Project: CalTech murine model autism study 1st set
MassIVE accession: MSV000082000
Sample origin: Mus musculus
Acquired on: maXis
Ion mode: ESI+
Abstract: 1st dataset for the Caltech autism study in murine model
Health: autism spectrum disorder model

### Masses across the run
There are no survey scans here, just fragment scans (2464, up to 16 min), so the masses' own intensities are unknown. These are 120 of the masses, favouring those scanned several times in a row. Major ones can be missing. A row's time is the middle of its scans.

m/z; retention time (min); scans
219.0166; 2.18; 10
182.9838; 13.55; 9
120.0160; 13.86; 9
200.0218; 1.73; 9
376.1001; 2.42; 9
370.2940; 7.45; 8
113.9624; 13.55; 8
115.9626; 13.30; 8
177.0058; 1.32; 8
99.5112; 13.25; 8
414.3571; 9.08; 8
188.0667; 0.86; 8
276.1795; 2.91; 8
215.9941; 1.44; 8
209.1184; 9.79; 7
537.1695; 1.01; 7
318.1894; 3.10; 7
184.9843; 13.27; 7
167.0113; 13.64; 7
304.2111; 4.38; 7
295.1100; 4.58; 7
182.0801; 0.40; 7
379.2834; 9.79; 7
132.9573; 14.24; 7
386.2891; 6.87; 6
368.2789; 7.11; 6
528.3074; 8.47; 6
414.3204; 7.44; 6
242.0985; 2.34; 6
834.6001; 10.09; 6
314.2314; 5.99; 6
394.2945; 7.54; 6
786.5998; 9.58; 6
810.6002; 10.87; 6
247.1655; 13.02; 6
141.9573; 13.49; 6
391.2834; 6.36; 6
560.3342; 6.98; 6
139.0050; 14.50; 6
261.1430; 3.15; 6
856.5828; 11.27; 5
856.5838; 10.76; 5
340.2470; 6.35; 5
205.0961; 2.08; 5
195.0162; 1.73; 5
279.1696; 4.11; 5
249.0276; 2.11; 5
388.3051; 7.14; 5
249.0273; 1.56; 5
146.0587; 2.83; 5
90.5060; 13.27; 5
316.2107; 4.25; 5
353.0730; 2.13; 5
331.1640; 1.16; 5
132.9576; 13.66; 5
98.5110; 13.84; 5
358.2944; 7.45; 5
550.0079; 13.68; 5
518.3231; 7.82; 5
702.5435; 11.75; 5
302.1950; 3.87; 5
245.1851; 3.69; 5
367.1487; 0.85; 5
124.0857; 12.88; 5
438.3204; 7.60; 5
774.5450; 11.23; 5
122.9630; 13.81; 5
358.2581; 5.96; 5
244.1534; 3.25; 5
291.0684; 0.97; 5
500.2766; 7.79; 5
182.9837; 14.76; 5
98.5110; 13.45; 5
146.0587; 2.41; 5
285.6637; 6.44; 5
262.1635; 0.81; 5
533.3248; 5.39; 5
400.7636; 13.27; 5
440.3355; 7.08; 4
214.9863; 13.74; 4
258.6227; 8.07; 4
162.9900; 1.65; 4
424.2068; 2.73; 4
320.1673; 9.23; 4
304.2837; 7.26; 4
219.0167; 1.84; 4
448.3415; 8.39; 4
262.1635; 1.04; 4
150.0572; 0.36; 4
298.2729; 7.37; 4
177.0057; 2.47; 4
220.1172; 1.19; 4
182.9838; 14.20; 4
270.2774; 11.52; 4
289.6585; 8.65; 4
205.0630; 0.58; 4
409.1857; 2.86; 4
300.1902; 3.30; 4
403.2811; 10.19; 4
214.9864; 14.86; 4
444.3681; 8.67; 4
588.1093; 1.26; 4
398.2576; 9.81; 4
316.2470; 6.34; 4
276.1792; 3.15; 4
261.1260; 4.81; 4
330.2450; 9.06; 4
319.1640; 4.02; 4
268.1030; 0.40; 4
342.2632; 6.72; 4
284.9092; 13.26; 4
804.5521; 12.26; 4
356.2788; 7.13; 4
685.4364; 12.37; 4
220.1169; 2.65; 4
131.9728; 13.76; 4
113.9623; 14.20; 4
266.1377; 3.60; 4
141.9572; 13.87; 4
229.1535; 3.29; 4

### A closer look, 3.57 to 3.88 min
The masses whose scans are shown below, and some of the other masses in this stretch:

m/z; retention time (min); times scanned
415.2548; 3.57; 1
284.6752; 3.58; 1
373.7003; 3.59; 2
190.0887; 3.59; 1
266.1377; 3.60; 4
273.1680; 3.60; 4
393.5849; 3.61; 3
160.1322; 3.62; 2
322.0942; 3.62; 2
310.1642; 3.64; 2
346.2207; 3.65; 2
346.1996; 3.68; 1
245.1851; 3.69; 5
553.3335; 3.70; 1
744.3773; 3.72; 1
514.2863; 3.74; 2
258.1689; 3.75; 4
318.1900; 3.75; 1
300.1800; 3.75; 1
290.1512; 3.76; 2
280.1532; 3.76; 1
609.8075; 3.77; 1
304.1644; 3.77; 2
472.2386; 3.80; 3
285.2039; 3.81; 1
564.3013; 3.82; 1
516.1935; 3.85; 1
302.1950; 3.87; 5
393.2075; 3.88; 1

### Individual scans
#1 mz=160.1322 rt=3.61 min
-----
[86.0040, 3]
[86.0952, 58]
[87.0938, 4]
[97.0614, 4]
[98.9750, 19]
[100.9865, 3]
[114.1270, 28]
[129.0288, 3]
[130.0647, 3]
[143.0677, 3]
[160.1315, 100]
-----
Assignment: Composition C8H18NO2+; not identified further. This scan alone may not settle the call. Estimated probability 0.97.

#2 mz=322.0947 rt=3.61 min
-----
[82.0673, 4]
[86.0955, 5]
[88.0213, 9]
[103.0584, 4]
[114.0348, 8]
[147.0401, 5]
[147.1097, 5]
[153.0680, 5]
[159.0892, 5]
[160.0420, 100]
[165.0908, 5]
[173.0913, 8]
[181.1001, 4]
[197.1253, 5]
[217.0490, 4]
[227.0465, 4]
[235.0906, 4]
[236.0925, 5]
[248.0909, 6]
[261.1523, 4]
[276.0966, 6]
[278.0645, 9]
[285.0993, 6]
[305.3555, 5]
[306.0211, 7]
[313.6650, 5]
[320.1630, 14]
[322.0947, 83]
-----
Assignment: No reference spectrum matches. Formula: undetermined. Losses from the precursor: C6H10O5 to 160.0420. By mass alone: 86.0955 C5H12N+.

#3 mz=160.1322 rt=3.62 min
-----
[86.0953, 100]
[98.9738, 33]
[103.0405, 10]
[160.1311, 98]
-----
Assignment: Composition C8H18NO2+; not identified further. Estimated probability 0.99.

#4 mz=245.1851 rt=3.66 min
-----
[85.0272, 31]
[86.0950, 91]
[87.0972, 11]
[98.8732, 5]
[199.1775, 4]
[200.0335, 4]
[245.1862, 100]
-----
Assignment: Tentatively Leucylleucine, CC(C)CC(N)C(=O)NC(CC(C)C)C(=O)O or a related isomer (C12H24N2O3, [M+H]+). Estimated probability 0.51. Likely class: Carboxylic acids and derivatives. This scan alone may not settle the call.
Candidates for C12H24N2O3 [M+H]+, with the chance of each:
- 0.08 Leucylleucine, CC(C)CC(N)C(=O)NC(CC(C)C)C(=O)O
- 0.03 H-Leu-Ile-OH, CCC(C)C(NC(=O)C(N)CC(C)C)C(=O)O
- 0.89 none of these

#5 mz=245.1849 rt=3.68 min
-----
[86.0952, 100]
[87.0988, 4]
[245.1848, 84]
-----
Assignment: Best ion formula, uncertain: C12H25N2O3+. This scan alone may not settle the call. Estimated probability 0.85.

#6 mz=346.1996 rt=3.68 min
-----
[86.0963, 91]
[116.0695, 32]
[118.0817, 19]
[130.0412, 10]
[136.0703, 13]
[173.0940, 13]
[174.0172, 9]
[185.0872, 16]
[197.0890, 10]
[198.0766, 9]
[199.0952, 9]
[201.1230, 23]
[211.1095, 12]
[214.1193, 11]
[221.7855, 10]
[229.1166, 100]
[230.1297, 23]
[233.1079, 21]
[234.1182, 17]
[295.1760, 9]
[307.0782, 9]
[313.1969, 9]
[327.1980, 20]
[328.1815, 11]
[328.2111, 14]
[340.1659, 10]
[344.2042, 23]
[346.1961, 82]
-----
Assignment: Best ion formula, uncertain: C20H28NO4+.

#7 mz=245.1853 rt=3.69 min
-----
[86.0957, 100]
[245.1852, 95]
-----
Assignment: Tentatively Leucylleucine, CC(C)CC(N)C(=O)NC(CC(C)C)C(=O)O or a related isomer (C12H24N2O3, [M+H]+). Estimated probability 0.56. Likely class: Carboxylic acids and derivatives.

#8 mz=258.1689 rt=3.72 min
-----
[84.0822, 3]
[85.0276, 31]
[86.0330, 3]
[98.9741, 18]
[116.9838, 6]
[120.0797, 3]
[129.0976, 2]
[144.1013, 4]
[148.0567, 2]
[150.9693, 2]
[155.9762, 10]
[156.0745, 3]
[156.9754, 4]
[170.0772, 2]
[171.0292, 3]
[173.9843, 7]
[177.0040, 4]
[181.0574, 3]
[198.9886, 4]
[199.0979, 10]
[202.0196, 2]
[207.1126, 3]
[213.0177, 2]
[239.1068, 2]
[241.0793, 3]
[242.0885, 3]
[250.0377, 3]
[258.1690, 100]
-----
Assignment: Best ion formula, uncertain: C13H24NO4+.

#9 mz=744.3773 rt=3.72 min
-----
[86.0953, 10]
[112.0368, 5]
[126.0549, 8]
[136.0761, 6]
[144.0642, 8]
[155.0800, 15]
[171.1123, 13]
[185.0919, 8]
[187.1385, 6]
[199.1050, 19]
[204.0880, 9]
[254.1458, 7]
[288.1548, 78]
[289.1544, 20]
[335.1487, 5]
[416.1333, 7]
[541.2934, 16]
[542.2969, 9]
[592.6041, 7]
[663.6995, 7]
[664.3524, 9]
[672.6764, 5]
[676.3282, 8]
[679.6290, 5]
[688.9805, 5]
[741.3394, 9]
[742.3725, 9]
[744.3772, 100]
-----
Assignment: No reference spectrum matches. Formula: undetermined. Losses from the precursor: C8H13NO5 to 541.2934. By mass alone: 136.0761 C8H10NO+, 126.0549 C6H8NO2+, 86.0953 C5H12N+.

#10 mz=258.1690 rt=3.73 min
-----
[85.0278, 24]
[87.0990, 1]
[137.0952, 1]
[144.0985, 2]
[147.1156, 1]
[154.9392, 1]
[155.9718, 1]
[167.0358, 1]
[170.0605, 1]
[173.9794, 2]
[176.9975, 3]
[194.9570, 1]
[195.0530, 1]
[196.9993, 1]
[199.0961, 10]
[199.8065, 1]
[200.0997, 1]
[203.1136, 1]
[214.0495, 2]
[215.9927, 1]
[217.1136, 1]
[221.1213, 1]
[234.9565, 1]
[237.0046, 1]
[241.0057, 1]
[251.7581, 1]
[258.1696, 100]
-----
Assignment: Best ion formula, uncertain: C13H24NO4+. Estimated probability 0.75.

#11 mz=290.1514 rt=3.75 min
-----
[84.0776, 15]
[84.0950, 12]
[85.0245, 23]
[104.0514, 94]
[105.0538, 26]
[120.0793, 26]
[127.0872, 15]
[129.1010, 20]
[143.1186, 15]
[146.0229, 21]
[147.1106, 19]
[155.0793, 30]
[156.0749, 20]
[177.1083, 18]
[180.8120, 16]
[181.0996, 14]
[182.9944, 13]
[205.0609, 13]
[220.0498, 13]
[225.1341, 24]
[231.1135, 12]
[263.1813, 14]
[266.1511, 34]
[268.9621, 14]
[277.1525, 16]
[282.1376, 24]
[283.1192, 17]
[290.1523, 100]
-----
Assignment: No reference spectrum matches. Tentative formulas, best first: C12H24N3O3S+ 0.11.

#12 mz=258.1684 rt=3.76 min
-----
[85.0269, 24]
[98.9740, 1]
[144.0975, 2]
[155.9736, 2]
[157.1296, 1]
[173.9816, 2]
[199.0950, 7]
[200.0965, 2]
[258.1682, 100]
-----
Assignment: Composition C13H24NO4+; not identified further. Estimated probability 0.96. Likely class: Fatty Acyls.

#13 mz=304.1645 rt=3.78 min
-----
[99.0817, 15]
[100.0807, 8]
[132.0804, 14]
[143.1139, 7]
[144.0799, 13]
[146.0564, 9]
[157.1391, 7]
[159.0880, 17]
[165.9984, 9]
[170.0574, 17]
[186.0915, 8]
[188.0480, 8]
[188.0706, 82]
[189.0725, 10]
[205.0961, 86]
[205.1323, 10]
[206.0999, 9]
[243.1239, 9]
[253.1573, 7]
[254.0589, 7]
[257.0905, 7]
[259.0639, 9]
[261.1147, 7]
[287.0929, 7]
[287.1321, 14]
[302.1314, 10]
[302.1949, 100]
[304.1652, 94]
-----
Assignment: Best ion formula, uncertain: C16H22N3O3+. Estimated probability 0.80. Likely class: Carboxylic acids and derivatives.

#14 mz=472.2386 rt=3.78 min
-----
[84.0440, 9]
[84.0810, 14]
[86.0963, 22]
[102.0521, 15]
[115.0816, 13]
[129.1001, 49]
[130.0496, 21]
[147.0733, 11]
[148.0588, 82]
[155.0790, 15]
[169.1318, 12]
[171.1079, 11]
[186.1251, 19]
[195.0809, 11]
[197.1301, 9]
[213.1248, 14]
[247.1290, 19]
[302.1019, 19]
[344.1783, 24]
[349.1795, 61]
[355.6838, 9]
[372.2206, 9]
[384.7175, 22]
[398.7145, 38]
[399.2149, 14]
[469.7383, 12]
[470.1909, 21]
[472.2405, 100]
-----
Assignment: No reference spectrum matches. Formula: undetermined. By mass alone: 130.0496 C5H8NO3+, 86.0963 C5H12N+, 84.0810 C5H10N+, 84.0440 C4H6NO+.

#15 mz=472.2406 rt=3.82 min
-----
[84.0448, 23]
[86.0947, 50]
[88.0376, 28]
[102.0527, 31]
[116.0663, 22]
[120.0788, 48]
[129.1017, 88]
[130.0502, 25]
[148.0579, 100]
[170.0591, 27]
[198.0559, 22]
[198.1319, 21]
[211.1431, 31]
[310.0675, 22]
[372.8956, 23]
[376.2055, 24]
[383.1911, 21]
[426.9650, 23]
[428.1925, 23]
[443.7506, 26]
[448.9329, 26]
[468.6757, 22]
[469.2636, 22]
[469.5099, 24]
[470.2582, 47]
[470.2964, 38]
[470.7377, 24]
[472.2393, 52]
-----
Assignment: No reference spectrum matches. Formula: undetermined. By mass alone: 88.0376 C3H6NO2+, 86.0947 C5H12N+, 84.0448 C4H6NO+.

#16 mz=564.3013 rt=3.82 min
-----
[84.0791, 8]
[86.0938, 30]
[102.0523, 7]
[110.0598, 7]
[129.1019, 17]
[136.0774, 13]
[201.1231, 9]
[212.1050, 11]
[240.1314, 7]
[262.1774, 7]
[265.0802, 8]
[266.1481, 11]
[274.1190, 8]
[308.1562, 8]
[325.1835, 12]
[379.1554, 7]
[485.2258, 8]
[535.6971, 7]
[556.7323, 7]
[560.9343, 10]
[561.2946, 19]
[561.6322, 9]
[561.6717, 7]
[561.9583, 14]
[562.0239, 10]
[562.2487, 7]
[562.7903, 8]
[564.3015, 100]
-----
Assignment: Best ion formula, uncertain: C28H48NNaO7P+. This scan alone may not settle the call.

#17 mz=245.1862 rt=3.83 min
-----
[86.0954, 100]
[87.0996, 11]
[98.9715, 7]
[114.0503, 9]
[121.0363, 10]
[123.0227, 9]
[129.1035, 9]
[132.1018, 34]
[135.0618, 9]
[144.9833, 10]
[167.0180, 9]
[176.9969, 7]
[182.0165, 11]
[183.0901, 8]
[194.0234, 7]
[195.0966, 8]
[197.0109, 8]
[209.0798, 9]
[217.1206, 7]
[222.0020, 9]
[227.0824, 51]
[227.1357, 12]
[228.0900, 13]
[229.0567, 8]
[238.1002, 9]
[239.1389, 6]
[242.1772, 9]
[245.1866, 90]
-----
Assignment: Likely formula C12H24N2O3 ([M+H]+, ion C12H25N2O3+). Estimated probability 0.90. Likely class: Carboxylic acids and derivatives.

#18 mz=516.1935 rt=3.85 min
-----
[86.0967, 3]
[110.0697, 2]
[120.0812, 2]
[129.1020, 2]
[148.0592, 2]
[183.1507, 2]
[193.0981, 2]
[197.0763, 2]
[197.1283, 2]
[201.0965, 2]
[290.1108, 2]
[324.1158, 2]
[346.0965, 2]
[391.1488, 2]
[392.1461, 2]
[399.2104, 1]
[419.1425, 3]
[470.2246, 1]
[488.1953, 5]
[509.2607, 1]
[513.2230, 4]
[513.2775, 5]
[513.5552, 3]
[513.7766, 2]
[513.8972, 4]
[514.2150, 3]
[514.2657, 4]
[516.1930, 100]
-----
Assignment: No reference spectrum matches. Formula: undetermined. Losses from the precursor: CO to 488.1953. By mass alone: 120.0812 C8H10N+, 86.0967 C5H12N+.

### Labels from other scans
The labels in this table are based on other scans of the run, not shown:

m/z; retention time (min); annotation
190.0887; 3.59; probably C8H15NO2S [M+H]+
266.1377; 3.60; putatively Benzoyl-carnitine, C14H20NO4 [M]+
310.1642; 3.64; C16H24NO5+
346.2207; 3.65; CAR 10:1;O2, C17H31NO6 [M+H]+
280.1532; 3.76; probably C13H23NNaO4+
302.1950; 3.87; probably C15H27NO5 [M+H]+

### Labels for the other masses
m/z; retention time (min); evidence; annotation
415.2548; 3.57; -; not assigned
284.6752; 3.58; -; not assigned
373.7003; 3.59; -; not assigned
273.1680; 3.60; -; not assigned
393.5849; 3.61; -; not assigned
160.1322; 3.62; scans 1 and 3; probably C8H18NO2+
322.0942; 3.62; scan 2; not assigned
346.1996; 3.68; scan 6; tentatively C20H28NO4+
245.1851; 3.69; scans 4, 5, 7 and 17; tentatively Leucylleucine or an isomer, C12H24N2O3 [M+H]+
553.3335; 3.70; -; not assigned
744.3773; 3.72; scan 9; not assigned
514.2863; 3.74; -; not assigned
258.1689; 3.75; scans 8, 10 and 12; tentatively C13H24NO4+
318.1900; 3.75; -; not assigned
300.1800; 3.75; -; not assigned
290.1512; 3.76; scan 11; not assigned
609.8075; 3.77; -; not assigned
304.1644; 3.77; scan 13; tentatively C16H22N3O3+
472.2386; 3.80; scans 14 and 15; not assigned
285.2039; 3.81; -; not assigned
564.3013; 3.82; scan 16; tentatively C28H48NNaO7P+
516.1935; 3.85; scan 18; not assigned
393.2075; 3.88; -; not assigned